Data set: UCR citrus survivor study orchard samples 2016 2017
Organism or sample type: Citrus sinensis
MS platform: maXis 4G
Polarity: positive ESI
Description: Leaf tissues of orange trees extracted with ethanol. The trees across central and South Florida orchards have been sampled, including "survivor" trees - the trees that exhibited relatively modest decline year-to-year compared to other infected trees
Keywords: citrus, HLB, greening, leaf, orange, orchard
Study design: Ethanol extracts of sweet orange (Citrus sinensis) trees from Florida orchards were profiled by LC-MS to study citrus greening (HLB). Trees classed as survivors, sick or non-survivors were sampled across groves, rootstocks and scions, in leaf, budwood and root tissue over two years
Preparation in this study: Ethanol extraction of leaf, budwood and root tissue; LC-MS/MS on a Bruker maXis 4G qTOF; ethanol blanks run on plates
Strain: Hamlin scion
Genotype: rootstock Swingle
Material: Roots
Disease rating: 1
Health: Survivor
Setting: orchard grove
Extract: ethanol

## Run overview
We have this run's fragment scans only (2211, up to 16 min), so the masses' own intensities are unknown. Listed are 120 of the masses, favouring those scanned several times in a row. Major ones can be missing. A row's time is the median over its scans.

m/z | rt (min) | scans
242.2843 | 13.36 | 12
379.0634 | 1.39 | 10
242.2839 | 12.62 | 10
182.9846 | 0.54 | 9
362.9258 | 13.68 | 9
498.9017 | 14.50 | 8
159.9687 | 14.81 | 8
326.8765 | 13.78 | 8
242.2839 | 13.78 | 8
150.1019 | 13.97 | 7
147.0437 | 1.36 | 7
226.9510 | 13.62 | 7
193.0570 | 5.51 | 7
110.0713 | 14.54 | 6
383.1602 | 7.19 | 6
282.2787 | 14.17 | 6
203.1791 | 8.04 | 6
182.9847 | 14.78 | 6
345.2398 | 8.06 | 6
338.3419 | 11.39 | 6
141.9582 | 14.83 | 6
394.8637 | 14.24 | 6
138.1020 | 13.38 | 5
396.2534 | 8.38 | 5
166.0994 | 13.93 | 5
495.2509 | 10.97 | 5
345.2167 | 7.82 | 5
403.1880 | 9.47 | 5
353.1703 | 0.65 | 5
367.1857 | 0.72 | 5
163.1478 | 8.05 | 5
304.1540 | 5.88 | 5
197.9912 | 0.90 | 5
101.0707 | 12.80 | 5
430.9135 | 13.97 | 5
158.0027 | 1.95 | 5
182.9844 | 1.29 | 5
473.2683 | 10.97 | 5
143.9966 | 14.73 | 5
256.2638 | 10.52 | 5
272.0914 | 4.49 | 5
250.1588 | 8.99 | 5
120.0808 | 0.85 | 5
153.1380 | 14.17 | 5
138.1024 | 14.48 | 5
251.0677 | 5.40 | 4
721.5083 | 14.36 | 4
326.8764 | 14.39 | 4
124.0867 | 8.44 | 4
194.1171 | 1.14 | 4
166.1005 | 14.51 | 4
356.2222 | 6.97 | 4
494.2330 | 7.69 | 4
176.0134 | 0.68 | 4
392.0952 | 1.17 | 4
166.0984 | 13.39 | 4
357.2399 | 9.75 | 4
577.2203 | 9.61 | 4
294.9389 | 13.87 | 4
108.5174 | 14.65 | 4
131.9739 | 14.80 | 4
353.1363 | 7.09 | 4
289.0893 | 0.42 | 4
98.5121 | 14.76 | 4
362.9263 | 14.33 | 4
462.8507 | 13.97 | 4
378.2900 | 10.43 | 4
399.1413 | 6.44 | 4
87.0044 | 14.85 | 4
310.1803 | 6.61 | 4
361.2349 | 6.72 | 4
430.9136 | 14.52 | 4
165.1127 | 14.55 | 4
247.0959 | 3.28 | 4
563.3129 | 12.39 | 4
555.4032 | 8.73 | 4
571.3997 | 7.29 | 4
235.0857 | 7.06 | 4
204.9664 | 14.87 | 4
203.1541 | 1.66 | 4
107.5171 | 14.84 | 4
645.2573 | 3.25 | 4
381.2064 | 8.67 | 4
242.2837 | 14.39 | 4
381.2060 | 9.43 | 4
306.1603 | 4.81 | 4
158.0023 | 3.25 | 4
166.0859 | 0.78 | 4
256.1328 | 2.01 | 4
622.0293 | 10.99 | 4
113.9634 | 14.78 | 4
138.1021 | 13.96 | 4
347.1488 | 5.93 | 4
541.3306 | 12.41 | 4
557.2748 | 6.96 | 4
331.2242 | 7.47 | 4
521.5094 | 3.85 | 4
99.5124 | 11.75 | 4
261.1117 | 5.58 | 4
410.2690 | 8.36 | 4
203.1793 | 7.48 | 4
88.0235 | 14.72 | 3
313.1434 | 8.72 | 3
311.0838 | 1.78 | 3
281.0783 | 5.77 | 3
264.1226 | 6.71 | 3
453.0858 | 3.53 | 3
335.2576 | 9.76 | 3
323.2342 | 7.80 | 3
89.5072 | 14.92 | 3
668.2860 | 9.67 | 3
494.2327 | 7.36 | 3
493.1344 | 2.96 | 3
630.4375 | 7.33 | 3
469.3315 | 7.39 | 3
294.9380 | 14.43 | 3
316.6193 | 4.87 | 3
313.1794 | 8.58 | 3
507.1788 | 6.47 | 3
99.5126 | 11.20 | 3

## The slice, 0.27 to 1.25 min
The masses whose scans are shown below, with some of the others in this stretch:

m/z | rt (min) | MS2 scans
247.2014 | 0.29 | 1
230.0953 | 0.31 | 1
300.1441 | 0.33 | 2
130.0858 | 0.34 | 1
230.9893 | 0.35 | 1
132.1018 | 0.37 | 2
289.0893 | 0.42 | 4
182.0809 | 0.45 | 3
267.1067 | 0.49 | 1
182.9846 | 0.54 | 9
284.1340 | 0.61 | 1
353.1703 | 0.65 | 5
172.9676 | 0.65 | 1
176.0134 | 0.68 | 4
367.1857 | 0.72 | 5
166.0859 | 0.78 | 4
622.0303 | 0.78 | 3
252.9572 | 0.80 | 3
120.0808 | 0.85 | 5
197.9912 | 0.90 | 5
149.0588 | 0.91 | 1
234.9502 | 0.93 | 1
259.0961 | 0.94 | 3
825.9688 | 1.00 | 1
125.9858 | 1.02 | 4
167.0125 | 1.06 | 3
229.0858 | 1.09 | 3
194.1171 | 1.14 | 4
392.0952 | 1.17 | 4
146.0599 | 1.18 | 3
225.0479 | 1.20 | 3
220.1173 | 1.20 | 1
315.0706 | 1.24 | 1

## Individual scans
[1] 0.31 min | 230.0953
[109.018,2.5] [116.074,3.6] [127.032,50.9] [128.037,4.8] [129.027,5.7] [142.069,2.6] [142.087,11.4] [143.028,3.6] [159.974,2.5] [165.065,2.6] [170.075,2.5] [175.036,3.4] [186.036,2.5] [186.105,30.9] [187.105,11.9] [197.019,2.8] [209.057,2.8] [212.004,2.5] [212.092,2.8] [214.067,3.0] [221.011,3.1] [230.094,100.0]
Composition C9H16N3O2S+; not identified further. (p = 0.99).
Fragment ions:
  127.032 C5H7N2S+
  142.069 C7H12NS+ loss of C2H4N2O2
  142.087 C7H12NO2+ loss of C2H4N2S
  143.028 C5H7N2OS+ loss of C4H9NO
  165.065 C8H9N2O2+
  170.075 C7H12N3S+ loss of C2H4O2
  186.105 C8H16N3S+ loss of CO2
  230.094 C9H16N3O2S+ (precursor)

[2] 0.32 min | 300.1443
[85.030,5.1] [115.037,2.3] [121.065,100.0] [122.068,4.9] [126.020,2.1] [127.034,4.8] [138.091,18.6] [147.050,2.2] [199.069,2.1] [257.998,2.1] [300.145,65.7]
Ion C14H22NO6+, likely [M+H]+ of C14H21NO6; structure open. (p = 0.95).
Fragment ions:
  85.030 C4H5O2+
  121.065 C8H9O+
  138.091 C8H12NO+
  300.145 C14H22NO6+ (precursor)
Possible structures for C14H21NO6 [M+H]+ (probability):
  NCCc1ccc(OC2OC(CO)C(O)C(O)C2O)cc1 (in silico) (15%)
  none of these (85%)

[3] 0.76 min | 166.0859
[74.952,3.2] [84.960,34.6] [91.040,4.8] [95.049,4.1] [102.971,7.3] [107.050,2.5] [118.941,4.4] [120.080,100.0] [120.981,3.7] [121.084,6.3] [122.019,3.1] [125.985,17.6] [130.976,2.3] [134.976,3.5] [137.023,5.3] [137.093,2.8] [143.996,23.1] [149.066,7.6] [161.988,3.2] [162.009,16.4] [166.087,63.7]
Composition C9H12NO2+; not identified further. A better scan would help confirm this. (p = 0.97).
Fragment ions:
  95.049 C6H7O+ loss of C3H5NO
  120.080 C8H10N+ loss of CH2O2
  166.087 C9H12NO2+ (precursor)
Possible structures for C9H8O2 [M+NH4]+ (probability):
  Cinnamic acid, O=C(O)C=Cc1ccccc1 (27%)
  none of these (73%)

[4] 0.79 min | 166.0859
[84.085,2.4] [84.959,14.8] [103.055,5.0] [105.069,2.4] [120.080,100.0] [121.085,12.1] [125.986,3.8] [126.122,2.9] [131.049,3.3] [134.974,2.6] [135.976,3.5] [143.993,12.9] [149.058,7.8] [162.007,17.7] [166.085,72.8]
C9H11NO2, seen as [M+H]+; assigned to Phenylalanine, NC(Cc1ccccc1)C(=O)O. (p = 0.90). Class: Carboxylic acids and derivatives. A better scan would help confirm this.
Fragment ions:
  103.055 C8H7+ loss of CH5NO2
  120.080 C8H10N+ phenylalanine immonium
  149.058 C9H9O2+ loss of NH3
  166.085 C9H12NO2+ (precursor)
Possible structures for C9H11NO2 [M+H]+ (probability):
  Phenylalanine, NC(Cc1ccccc1)C(=O)O (90%)
  none of these (10%)

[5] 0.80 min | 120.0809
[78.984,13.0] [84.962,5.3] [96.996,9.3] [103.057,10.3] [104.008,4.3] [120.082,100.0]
Composition C8H10N+; not identified further. A better scan would help confirm this.

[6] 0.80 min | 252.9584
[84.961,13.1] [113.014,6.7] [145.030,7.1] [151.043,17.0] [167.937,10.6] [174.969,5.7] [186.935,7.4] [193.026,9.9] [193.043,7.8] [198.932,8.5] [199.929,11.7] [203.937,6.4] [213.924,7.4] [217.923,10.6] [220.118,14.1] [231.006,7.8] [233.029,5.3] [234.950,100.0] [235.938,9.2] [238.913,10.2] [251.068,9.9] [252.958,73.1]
Formula candidates: C7H7Cl2N2O2S+, score 0.09. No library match.

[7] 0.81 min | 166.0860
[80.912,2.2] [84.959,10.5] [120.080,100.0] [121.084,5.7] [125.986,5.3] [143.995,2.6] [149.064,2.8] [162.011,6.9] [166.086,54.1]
Ion C9H12NO2+, likely [M+H]+ of C9H11NO2; structure open. A better scan would help confirm this. (p = 0.86).
Fragment ions:
  120.080 C8H10N+ loss of CH2O2
  166.086 C9H12NO2+ (precursor)
Possible structures (probability):
  Cinnamic acid, O=C(O)C=Cc1ccccc1 as [M+NH4]+ (19%)
  Phenylalanine, NC(Cc1ccccc1)C(=O)O as [M+H]+ (6%)
  none of these (75%)

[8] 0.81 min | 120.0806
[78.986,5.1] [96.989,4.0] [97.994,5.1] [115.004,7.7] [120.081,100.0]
Best ion formula, uncertain: C8H10N+.

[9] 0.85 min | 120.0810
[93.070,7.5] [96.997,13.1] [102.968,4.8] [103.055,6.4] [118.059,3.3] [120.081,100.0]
Best ion formula, uncertain: C8H10N+.

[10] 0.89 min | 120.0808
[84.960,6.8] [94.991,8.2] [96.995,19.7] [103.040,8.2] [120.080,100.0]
Best ion formula, uncertain: C8H10N+. A better scan would help confirm this.

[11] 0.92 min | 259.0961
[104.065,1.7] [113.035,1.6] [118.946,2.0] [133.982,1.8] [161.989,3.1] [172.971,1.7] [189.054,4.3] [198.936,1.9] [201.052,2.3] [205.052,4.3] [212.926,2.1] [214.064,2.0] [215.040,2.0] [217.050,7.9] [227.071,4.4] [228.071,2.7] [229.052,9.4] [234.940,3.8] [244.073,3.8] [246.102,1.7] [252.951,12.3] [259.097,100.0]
Best ion formula, uncertain: C15H15O4+.

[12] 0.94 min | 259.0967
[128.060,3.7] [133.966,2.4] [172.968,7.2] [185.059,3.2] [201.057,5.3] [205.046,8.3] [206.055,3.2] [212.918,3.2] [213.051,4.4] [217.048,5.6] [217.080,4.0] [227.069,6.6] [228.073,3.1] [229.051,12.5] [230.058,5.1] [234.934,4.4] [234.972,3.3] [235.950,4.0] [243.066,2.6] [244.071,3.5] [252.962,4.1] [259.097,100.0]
Composition C15H15O4+; not identified further.

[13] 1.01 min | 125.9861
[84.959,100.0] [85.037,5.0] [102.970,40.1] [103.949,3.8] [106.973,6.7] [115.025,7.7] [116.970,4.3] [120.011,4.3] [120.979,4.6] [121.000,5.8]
Likely inorganic or metal-containing ion. (p = 0.80)

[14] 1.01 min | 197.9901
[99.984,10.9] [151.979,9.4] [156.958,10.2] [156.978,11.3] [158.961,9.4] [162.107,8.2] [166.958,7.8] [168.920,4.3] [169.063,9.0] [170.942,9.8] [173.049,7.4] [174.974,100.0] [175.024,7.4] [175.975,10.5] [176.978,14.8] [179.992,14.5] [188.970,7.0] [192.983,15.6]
Likely inorganic or metal-containing ion. A better scan would help confirm this. (p = 0.70)

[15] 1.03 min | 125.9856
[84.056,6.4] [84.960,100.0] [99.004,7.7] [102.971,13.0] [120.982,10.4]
Reads as calcium adduct ion (CaC3H4NO2+). (p = 0.89)

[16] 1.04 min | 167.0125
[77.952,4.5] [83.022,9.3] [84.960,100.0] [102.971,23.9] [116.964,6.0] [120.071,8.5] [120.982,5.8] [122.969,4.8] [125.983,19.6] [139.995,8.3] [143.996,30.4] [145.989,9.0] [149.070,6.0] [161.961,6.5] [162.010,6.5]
Likely inorganic or metal-containing ion. (p = 0.80)

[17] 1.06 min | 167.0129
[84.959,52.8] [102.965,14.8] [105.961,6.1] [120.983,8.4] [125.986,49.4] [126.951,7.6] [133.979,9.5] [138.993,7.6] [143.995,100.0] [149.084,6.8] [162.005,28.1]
Likely inorganic or metal-containing ion. (p = 0.80)

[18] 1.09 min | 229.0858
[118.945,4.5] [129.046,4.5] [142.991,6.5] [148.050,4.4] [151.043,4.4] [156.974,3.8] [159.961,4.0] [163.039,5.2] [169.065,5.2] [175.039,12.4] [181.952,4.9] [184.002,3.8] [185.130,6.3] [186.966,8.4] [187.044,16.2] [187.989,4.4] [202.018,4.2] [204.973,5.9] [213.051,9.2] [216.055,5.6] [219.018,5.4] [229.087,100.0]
Best ion formula, uncertain: C14H13O3+.

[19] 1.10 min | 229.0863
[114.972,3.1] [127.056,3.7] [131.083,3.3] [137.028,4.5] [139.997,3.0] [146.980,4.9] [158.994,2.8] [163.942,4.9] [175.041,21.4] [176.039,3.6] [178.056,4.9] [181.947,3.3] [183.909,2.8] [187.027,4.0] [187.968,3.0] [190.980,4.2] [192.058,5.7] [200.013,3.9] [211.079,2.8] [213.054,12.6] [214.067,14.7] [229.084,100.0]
Best ion formula, uncertain: C14H13O3+.

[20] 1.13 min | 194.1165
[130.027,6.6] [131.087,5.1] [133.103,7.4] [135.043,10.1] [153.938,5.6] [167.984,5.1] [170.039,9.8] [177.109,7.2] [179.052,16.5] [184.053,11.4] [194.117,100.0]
Best ion formula, uncertain: C11H16NO2+. A better scan would help confirm this.

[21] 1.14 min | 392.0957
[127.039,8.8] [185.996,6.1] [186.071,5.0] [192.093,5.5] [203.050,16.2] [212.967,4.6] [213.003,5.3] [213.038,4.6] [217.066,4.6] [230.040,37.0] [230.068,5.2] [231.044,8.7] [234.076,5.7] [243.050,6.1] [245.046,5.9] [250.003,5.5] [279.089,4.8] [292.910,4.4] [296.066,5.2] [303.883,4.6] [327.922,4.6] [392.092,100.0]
Ion C16H19NNaO9+, likely [M+Na]+ of C16H19NO9; structure open. A better scan would help confirm this. (p = 0.91).
Fragment ions:
  127.039 C6H7O3+
  213.003 C8H5O7+
  217.066 C7H14NaO6+
  234.076 C12H12NO4+
  243.050 C10H11O7+
  245.046 C13H9O5+
  392.092 C16H19NNaO9+ (precursor)
Possible structures for C16H19NO9 [M+Na]+ (probability):
  O=C(O)CC1(OC2OC(CO)C(O)C(O)C2O)C(=O)Nc2ccccc21 (15%)
  none of these (85%)

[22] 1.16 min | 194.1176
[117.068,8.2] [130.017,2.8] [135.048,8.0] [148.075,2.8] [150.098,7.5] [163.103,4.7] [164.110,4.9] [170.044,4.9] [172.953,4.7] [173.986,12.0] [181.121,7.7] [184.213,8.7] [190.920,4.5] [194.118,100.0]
Best ion formula, uncertain: C11H16NO2+. A better scan would help confirm this.

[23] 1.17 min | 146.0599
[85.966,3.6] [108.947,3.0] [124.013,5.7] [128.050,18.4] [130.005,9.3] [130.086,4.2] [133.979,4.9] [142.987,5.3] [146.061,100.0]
Best ion formula, uncertain: C9H8NO+.

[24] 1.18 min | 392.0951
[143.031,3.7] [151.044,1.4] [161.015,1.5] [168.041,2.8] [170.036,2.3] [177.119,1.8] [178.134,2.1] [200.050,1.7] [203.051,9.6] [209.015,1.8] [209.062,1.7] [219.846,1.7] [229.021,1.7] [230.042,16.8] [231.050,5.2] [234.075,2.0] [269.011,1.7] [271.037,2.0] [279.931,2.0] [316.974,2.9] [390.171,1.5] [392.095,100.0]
Ion C16H19NNaO9+, likely [M+Na]+ of C16H19NO9; structure open. A better scan would help confirm this. (p = 0.92).
Fragment ions:
  143.031 C4H8NaO4+
  168.041 C9H7NNaO+
  203.051 C6H12NaO6+
  230.042 C10H9NNaO4+
  231.050 C9H11O7+
  392.095 C16H19NNaO9+ (precursor)
Possible structures for C16H19NO9 [M+Na]+ (probability):
  O=C(O)CC1(OC2OC(CO)C(O)C(O)C2O)C(=O)Nc2ccccc21 (15%)
  none of these (85%)

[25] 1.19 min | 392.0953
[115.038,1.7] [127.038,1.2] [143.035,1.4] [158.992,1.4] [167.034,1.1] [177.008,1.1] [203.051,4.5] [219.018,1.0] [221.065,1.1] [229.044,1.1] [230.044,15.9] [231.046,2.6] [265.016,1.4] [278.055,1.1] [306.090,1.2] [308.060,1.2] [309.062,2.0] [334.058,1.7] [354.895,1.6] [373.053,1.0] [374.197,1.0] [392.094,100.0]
Ion C16H19NNaO9+, likely [M+Na]+ of C16H19NO9; structure open. A better scan would help confirm this. (p = 0.89).
Fragment ions:
  115.038 C5H7O3+
  127.038 C6H7O3+
  143.035 C6H7O4+
  158.992 C5H3O6+
  167.034 C8H7O4+
  203.051 C6H12NaO6+
  221.065 C8H13O7+
  309.062 C14H13O8+ loss of C2H6NNaO
  392.094 C16H19NNaO9+ (precursor)
Possible structures for C16H19NO9 [M+Na]+ (probability):
  O=C(O)CC1(OC2OC(CO)C(O)C(O)C2O)C(=O)Nc2ccccc21 (13%)
  none of these (87%)

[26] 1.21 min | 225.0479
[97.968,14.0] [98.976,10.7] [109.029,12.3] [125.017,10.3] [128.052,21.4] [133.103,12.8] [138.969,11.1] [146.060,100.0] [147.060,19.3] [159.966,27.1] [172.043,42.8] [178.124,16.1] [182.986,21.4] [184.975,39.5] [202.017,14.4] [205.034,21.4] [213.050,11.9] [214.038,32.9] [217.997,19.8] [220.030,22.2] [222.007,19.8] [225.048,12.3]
Formula: undetermined. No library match.

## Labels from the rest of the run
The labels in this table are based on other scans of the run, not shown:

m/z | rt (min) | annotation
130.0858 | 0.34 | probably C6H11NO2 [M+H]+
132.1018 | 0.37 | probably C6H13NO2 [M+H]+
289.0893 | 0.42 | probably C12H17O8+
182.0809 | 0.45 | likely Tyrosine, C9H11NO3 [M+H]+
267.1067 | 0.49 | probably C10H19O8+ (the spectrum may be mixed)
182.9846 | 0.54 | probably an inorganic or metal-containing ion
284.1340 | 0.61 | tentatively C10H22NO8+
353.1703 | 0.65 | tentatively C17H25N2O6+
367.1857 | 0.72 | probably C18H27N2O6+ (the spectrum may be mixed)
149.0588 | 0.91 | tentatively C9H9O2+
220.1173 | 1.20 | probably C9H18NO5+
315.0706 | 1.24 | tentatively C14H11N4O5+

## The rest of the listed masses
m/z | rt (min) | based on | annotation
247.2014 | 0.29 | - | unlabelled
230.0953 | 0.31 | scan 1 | C9H16N3O2S+
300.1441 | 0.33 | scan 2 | probably C14H21NO6 [M+H]+
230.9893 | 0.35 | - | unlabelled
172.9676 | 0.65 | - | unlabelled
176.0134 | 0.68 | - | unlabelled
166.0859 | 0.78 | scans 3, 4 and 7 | likely Phenylalanine, C9H11NO2 [M+H]+
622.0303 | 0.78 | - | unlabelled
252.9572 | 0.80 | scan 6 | unlabelled
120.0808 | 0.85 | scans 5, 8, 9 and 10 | probably C8H10N+
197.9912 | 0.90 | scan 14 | probably an inorganic or metal-containing ion
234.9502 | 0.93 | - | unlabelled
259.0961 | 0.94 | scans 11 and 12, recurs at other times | tentatively C15H15O4+ (perhaps background, or a peak's tail)
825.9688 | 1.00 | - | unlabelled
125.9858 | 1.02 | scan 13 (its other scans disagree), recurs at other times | probably an inorganic or metal-containing ion (perhaps background, or a peak's tail)
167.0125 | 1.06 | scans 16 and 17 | probably an inorganic or metal-containing ion
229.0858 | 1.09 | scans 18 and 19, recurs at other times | tentatively C14H13O3+ (perhaps background, or a peak's tail)
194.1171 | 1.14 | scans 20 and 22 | tentatively C11H16NO2+
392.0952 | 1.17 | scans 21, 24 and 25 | probably C16H19NO9 [M+Na]+
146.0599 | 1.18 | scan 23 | tentatively C9H8NO+
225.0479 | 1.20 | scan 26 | unlabelled